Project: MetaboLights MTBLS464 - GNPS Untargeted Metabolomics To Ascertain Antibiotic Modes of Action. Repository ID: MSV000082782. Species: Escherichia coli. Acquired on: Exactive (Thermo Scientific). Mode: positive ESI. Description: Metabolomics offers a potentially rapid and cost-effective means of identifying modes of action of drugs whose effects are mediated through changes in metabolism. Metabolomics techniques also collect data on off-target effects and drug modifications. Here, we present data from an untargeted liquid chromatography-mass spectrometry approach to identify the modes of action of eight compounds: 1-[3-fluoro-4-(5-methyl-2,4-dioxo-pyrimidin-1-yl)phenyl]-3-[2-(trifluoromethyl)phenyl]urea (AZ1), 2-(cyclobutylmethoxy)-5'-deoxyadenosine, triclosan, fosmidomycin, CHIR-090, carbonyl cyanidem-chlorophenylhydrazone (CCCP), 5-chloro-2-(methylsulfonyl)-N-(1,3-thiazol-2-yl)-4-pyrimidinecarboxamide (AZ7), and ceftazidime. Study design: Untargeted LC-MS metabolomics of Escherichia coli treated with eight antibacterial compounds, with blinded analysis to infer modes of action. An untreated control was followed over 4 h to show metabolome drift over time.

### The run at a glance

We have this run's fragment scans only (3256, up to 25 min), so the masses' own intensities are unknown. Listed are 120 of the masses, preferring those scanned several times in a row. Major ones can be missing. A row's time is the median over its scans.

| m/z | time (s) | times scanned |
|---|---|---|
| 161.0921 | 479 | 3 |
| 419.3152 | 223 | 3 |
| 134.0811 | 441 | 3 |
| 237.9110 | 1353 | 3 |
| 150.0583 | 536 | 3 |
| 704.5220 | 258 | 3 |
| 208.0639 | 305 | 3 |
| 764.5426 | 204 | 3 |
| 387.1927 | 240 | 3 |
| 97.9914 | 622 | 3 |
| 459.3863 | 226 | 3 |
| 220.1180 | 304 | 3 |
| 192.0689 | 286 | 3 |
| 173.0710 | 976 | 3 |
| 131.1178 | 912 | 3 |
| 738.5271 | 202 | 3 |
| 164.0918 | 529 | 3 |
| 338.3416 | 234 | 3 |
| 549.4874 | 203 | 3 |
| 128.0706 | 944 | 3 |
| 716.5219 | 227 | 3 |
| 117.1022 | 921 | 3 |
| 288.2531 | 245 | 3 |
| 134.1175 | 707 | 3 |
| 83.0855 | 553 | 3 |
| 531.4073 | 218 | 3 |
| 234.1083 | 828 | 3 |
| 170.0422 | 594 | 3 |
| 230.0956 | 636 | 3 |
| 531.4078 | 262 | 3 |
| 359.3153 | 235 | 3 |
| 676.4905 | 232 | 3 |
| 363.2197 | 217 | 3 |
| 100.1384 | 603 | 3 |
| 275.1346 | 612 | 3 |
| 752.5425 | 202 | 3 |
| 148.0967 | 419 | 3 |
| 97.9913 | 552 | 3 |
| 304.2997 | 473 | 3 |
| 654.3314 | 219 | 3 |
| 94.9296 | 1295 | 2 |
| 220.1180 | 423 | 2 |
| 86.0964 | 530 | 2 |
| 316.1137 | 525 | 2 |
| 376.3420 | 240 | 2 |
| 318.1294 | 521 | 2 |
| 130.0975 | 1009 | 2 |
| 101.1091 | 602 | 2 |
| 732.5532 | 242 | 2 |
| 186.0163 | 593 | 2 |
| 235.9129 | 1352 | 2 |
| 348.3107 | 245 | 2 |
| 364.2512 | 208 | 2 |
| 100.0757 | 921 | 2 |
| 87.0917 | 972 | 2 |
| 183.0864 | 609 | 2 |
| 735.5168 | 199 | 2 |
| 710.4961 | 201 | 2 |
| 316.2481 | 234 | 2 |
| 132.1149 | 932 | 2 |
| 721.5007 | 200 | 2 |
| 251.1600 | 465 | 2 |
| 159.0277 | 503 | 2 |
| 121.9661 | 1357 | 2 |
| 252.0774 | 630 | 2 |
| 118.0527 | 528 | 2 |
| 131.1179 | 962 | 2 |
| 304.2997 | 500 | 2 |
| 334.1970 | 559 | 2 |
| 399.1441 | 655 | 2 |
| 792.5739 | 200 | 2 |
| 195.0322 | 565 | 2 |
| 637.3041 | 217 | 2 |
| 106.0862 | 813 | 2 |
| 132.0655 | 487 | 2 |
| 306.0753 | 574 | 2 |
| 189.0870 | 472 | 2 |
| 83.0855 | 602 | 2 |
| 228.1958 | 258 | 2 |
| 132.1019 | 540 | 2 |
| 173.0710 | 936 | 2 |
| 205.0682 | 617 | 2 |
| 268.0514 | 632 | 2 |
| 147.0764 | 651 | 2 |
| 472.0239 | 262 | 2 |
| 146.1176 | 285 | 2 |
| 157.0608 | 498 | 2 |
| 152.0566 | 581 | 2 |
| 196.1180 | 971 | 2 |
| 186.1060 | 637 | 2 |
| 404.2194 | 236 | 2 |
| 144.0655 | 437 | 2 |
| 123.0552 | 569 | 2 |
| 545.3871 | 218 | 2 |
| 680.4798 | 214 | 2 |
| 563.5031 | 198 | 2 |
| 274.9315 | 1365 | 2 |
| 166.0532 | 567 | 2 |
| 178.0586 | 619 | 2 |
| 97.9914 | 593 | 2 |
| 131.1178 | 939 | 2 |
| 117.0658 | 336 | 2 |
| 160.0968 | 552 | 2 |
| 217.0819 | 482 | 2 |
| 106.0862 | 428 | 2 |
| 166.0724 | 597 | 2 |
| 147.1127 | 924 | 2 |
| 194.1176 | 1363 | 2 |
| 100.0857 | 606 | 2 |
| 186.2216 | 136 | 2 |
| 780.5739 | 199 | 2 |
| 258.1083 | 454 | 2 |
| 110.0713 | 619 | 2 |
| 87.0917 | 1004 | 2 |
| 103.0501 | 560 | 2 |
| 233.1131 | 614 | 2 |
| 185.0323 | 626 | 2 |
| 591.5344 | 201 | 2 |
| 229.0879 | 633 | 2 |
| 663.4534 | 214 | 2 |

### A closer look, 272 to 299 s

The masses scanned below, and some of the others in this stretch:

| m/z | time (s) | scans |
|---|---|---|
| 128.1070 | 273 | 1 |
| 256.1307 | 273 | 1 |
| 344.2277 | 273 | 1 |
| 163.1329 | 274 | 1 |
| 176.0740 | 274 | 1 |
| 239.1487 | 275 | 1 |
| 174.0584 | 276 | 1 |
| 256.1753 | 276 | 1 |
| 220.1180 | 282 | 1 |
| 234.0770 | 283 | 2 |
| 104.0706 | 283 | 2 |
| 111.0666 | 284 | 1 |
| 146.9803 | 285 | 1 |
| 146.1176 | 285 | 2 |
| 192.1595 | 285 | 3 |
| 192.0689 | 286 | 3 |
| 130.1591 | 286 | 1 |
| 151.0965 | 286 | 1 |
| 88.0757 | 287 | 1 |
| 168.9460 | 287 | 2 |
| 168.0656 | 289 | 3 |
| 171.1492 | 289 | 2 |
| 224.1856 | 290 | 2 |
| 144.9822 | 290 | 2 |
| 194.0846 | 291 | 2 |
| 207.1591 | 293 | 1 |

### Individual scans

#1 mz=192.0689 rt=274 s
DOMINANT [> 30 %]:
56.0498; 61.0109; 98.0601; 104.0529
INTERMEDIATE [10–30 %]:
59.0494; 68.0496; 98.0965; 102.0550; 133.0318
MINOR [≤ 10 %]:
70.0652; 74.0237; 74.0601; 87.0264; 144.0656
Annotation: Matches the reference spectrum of N-acetyl-dl-methionine. Formula C7H13NO3S, ion [M+H]+, structure CSCCC(NC(C)=O)C(=O)O.
Assigned peaks: 56.0498 = C3H6N+; 61.0109 = C2H5S+; 68.0496 = C4H6N+; 74.0237 = C2H4NO2+; 74.0601 = C3H8NO+; 87.0264 = C4H7S+; 98.0601 = C5H8NO+ (loss of C2H6O2S); 98.0965 = C6H12N+ (loss of CH2O3S); 102.0550 = C4H8NO2+ (loss of C3H6OS); 104.0529 = C4H10NS+ (loss of C3H4O3); 133.0318 = C5H9O2S+ (piece *C(CCSC)C(=O)O); 144.0656 = C6H10NO3+ (loss of CH4S)

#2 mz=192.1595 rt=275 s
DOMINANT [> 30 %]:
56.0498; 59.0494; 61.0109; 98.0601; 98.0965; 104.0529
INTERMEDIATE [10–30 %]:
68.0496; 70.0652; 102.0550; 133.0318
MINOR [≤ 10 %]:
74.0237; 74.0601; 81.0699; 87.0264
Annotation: [M+H]+ of C9H21NO3, probably Triisopropanolamine, CC(O)CN(CC(C)O)CC(C)O. (p = 0.82).
Assigned peaks: 56.0498 = C3H6N+; 59.0494 = C3H7O+; 68.0496 = C4H6N+; 70.0652 = C4H8N+; 74.0237 = C2H4NO2+; 74.0601 = C3H8NO+; 81.0699 = C6H9+; 98.0601 = C5H8NO+; 98.0965 = C6H12N+; 102.0550 = C4H8NO2+
Ranked candidates for C9H21NO3 [M+H]+: Triisopropanolamine, CC(O)CN(CC(C)O)CC(C)O, p=0.82; 1-[2-hydroxypropan-2-yl(1-hydroxypropyl)amino]propan-1-ol, CCC(O)N(C(O)CC)C(C)(C)O, p=0.09; other, p=0.09

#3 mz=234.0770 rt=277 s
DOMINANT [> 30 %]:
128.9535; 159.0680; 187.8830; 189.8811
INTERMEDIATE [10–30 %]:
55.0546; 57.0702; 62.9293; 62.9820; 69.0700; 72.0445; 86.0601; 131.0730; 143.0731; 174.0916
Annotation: Composition C7H17NNaO4S+; not identified further. Another ion of the same compound would help confirm this.

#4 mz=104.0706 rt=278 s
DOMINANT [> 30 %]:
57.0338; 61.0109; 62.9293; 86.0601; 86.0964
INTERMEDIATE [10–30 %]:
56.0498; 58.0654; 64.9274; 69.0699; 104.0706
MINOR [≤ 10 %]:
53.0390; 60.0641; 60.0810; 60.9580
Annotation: C4H10NO2+; most likely C4H9NO2 as [M+H]+. No structure assigned. Much of the strong signal is not assigned to this ion.

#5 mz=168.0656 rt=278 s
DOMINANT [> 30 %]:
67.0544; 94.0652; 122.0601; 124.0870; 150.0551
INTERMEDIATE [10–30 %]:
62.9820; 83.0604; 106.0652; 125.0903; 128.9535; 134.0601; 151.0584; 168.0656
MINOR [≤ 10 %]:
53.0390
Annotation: Tentatively Pyridoxal, Cc1ncc(CO)c(C=O)c1O or a related isomer (C8H9NO3, [M+H]+). (p = 0.60).
Assigned peaks: 53.0390 = C4H5+; 67.0544 = C5H7+; 94.0652 = C6H8N+ (loss of C2H2O3); 106.0652 = C7H8N+ (loss of CH2O3); 122.0601 = C7H8NO+ (loss of CH2O2); 150.0551 = C8H8NO2+ (loss of H2O); 168.0656 = C8H10NO3+ precursor
Ranked candidates for C8H9NO3 [M+H]+: Pyridoxal, Cc1ncc(CO)c(C=O)c1O, p=0.26; other, p=0.74

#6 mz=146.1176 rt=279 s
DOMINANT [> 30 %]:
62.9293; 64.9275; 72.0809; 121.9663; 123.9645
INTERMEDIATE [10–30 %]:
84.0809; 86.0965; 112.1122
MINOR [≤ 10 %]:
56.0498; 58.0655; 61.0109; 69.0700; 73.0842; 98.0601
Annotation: Composition C7H16NO2+; not identified further. Much of the strong signal is not assigned to this ion.

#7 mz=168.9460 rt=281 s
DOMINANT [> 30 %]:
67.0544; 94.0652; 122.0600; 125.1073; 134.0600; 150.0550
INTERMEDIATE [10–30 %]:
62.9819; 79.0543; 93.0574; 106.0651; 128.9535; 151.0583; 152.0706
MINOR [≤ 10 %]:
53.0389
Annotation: No formula scored well. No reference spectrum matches.

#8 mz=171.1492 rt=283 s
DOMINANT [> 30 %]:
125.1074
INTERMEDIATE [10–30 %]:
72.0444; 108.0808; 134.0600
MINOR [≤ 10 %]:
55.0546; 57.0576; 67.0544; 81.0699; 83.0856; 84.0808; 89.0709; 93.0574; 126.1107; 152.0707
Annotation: C9H19N2O+; most likely C9H18N2O as [M+H]+. No structure assigned. (p = 0.80).
Assigned peaks: 55.0546 = C4H7+; 67.0544 = C5H7+; 72.0444 = C3H6NO+ (loss of C6H13N); 81.0699 = C6H9+ (loss of C3H10N2O); 83.0856 = C6H11+ (loss of C3H8N2O); 84.0808 = C5H10N+ (loss of C4H9NO); 108.0808 = C7H10N+; 125.1074 = C7H13N2+ (loss of C2H6O)

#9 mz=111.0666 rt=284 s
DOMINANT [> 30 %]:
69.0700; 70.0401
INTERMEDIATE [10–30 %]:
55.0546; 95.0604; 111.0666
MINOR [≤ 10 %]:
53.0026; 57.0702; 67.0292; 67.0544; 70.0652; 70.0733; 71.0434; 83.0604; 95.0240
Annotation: Composition C4H7N4+; not identified further.

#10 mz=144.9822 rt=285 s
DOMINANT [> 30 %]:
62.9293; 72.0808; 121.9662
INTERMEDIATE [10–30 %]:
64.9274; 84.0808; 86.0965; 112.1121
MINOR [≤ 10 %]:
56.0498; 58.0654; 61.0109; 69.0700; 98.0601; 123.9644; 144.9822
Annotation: No formula scored well. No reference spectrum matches.

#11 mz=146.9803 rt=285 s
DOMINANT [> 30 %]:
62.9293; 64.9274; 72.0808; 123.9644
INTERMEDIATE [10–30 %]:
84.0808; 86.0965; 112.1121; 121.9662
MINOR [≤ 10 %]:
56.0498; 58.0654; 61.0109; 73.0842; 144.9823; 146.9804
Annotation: No formula scored well. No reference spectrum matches.

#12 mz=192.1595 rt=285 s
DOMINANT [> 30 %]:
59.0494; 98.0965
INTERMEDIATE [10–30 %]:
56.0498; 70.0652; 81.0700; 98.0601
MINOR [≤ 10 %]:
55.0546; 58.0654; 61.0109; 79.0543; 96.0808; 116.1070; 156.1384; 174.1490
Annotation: [M+H]+ of C9H21NO3. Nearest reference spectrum Triisopropanolamine, C(C(C)O)N(CC(C)O)CC(C)O; the fit is partial, so an isomer is as likely.
Assigned peaks: 55.0546 = C4H7+; 56.0498 = C3H6N+; 58.0654 = C3H8N+; 59.0494 = C3H7O+; 70.0652 = C4H8N+; 79.0543 = C6H7+; 81.0700 = C6H9+; 96.0808 = C6H10N+; 98.0965 = C6H12N+; 116.1070 = C6H14NO+ (loss of C3H8O2); 156.1384 = C9H18NO+ (loss of 2 H2O); 174.1490 = C9H20NO2+ (loss of H2O)

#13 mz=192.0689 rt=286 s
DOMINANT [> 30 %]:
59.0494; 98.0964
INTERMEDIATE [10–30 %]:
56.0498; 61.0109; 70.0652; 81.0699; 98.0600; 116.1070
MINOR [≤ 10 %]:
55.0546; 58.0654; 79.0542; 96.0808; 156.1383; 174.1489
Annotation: Likely N-acetyl-dl-methionine, CSCCC(NC(C)=O)C(=O)O or a close isomer (C7H13NO3S, [M+H]+). (p = 0.73).
Assigned peaks: 55.0546 = C4H7+; 56.0498 = C3H6N+; 58.0654 = C3H8N+; 59.0494 = C3H7O+; 61.0109 = C2H5S+; 70.0652 = C4H8N+; 79.0542 = C6H7+; 81.0699 = C6H9+; 96.0808 = C6H10N+ (loss of CH4O3S); 98.0600 = C5H8NO+ (loss of C2H6O2S); 98.0964 = C6H12N+ (loss of CH2O3S); 116.1070 = C6H14NO+ (loss of CO2S)
Ranked candidates for C7H13NO3S [M+H]+: N-acetyl-dl-methionine, CSCCC(NC(C)=O)C(=O)O, p=0.29; other, p=0.71

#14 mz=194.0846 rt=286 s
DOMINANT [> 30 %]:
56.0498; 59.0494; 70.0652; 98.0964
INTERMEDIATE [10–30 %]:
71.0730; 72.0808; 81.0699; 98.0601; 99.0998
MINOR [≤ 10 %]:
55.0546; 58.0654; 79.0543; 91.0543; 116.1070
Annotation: C7H16NO3S+; most likely C7H15NO3S as [M+H]+. No structure assigned. (p = 0.78).
Assigned peaks: 55.0546 = C4H7+; 56.0498 = C3H6N+; 58.0654 = C3H8N+; 59.0494 = C3H7O+; 70.0652 = C4H8N+; 72.0808 = C4H10N+; 79.0543 = C6H7+; 81.0699 = C6H9+; 91.0543 = C7H7+; 98.0601 = C5H8NO+; 98.0964 = C6H12N+ (loss of CH4O3S); 116.1070 = C6H14NO+ (loss of CH2O2S)

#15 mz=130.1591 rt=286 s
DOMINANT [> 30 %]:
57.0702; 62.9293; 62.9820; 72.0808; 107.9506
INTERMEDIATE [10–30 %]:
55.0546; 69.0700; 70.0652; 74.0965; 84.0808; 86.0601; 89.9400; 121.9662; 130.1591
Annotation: Ion formula probably C8H20N+. Much of the strong signal is not assigned to this ion.

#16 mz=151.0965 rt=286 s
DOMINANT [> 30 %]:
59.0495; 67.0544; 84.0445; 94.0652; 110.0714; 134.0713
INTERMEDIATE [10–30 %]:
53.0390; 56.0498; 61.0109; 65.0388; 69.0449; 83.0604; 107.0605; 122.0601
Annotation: Ion formula probably C6H15O4+. This spectrum alone may not be enough to confirm it. Much of the strong signal is not assigned to this ion.

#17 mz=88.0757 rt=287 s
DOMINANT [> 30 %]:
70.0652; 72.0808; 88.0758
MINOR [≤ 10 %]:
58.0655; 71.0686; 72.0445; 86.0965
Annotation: Composition C4H10NO+; not identified further. Possibly formed in the source.

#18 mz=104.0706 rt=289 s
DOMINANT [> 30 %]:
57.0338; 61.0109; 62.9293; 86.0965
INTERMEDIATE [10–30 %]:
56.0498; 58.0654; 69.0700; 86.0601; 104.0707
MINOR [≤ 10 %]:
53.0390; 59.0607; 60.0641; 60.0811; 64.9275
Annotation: C4H10NO2+; most likely C4H9NO2 as [M+H]+. No structure assigned. Much of the strong signal is not assigned to this ion.

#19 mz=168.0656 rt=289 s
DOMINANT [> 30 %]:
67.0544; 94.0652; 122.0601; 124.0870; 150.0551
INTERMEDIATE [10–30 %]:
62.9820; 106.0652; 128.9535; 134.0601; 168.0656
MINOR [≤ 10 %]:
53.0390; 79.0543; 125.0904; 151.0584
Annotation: C8H9NO3, [M+H]+: Pyridoxal or an isomer (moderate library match). Cc1ncc(CO)c(C=O)c1O.
Assigned peaks: 67.0544 = C5H7+; 79.0543 = C6H7+ (loss of C2H3NO3); 94.0652 = C6H8N+ (loss of C2H2O3); 106.0652 = C7H8N+ (loss of CH2O3); 122.0601 = C7H8NO+ (loss of CH2O2); 150.0551 = C8H8NO2+ (loss of H2O); 168.0656 = C8H10NO3+ precursor

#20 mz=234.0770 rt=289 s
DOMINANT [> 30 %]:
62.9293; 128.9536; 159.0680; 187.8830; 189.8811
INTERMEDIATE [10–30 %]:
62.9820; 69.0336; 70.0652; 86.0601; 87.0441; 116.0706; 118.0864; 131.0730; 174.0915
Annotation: Composition C7H17NNaO4S+; not identified further. Another ion of the same compound would help confirm this. Much of the strong signal is not assigned to this ion.

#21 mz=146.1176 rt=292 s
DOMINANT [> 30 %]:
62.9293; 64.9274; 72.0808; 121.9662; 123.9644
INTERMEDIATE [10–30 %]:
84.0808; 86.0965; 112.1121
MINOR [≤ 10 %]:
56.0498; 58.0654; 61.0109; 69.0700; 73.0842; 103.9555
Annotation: Composition C7H16NO2+; not identified further. Much of the strong signal is not assigned to this ion.

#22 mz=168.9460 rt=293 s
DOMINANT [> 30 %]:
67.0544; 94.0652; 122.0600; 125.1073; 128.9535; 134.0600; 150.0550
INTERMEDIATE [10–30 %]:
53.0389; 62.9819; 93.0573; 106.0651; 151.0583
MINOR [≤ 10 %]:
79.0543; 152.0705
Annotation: No formula scored well. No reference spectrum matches.

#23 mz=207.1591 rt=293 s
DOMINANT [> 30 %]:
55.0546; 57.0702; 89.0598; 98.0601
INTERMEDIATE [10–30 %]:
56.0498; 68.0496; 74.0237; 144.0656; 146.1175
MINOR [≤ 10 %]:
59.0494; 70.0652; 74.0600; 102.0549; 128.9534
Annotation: Ion formula probably C10H23O4+. Much of the strong signal is not assigned to this ion.

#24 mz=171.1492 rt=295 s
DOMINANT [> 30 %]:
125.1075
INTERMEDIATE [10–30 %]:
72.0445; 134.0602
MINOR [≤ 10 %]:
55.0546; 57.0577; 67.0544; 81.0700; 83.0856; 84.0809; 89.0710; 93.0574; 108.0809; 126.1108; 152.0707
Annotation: C9H19N2O+; most likely C9H18N2O as [M+H]+. No structure assigned. (p = 0.81).
Assigned peaks: 55.0546 = C4H7+; 67.0544 = C5H7+; 72.0445 = C3H6NO+ (loss of C6H13N); 83.0856 = C6H11+ (loss of C3H8N2O); 84.0809 = C5H10N+ (loss of C4H9NO); 108.0809 = C7H10N+; 125.1075 = C7H13N2+ (loss of C2H6O)

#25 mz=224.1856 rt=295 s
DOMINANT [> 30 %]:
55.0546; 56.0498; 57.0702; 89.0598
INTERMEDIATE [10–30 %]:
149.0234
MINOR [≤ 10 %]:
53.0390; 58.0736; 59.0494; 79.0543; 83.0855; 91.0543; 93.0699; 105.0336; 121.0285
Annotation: Composition C10H26NO4+; not identified further. (p = 1.00).
Assigned peaks: 53.0390 = C4H5+; 55.0546 = C4H7+; 57.0702 = C4H9+; 59.0494 = C3H7O+; 79.0543 = C6H7+; 83.0855 = C6H11+; 89.0598 = C4H9O2+; 91.0543 = C7H7+; 93.0699 = C7H9+

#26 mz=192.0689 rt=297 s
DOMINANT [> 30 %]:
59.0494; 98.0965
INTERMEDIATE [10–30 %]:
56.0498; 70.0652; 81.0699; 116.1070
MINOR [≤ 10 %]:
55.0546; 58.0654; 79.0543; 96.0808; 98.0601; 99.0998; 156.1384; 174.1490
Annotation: Likely N-acetyl-dl-methionine, CSCCC(NC(C)=O)C(=O)O or a close isomer (C7H13NO3S, [M+H]+). (p = 0.73).
Assigned peaks: 55.0546 = C4H7+; 56.0498 = C3H6N+; 58.0654 = C3H8N+; 59.0494 = C3H7O+; 70.0652 = C4H8N+; 79.0543 = C6H7+; 81.0699 = C6H9+; 96.0808 = C6H10N+ (loss of CH4O3S); 98.0601 = C5H8NO+ (loss of C2H6O2S); 98.0965 = C6H12N+ (loss of CH2O3S); 116.1070 = C6H14NO+ (loss of CO2S)
Ranked candidates for C7H13NO3S [M+H]+: N-acetyl-dl-methionine, CSCCC(NC(C)=O)C(=O)O, p=0.29; other, p=0.71

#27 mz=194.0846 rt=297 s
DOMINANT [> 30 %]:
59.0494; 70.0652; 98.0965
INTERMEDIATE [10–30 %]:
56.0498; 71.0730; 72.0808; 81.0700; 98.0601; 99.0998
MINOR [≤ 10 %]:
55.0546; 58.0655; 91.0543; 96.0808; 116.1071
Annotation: C7H16NO3S+; most likely C7H15NO3S as [M+H]+. No structure assigned. (p = 0.78).
Assigned peaks: 55.0546 = C4H7+; 56.0498 = C3H6N+; 58.0655 = C3H8N+; 59.0494 = C3H7O+; 70.0652 = C4H8N+; 72.0808 = C4H10N+; 81.0700 = C6H9+; 91.0543 = C7H7+; 96.0808 = C6H10N+; 98.0601 = C5H8NO+; 98.0965 = C6H12N+ (loss of CH4O3S); 116.1071 = C6H14NO+ (loss of CH2O2S)

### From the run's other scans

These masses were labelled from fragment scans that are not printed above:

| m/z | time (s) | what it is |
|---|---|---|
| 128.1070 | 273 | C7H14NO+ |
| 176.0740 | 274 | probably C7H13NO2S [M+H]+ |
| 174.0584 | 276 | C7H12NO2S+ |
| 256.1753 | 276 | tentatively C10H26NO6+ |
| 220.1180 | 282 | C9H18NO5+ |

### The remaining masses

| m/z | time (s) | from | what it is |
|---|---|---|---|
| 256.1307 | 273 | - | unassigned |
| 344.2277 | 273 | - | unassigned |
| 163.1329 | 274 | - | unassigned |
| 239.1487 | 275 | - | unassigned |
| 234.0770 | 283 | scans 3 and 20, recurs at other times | probably C7H17NNaO4S+ (perhaps background, or a peak's tail) |
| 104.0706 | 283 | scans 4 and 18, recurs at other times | probably C4H9NO2 [M+H]+ (the spectrum may be mixed) (perhaps background, or a peak's tail) |
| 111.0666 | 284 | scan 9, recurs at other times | probably C4H7N4+ (perhaps background, or a peak's tail) |
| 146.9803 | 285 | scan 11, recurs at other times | unassigned (perhaps background, or a peak's tail) |
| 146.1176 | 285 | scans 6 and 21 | probably C7H16NO2+ (the spectrum may be mixed) |
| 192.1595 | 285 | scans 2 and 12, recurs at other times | likely Triisopropanolamine, C9H21NO3 [M+H]+, usually a lab contaminant (perhaps background, or a peak's tail) |
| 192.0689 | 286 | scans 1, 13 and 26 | putatively N-acetyl-dl-methionine, C7H13NO3S [M+H]+ |
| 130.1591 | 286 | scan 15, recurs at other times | tentatively C8H20N+ (the spectrum may be mixed) (perhaps background, or a peak's tail) |
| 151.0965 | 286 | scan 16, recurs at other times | tentatively C6H15O4+ (the spectrum may be mixed) (perhaps background, or a peak's tail) |
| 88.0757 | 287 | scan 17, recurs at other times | probably C4H10NO+ (perhaps background, or a peak's tail) |
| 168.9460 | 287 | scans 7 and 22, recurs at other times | unassigned (perhaps background, or a peak's tail) |
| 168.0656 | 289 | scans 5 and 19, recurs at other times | tentatively Pyridoxal or an isomer, C8H9NO3 [M+H]+ (perhaps background, or a peak's tail) |
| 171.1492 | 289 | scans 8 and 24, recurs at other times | probably C9H18N2O [M+H]+ (perhaps background, or a peak's tail) |
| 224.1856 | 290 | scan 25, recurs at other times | C10H26NO4+ (perhaps background, or a peak's tail) |
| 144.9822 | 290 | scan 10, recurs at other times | unassigned (perhaps background, or a peak's tail) |
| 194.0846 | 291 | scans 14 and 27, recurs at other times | probably C7H15NO3S [M+H]+ (perhaps background, or a peak's tail) |
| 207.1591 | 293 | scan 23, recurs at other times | tentatively C10H23O4+ (the spectrum may be mixed) (perhaps background, or a peak's tail) |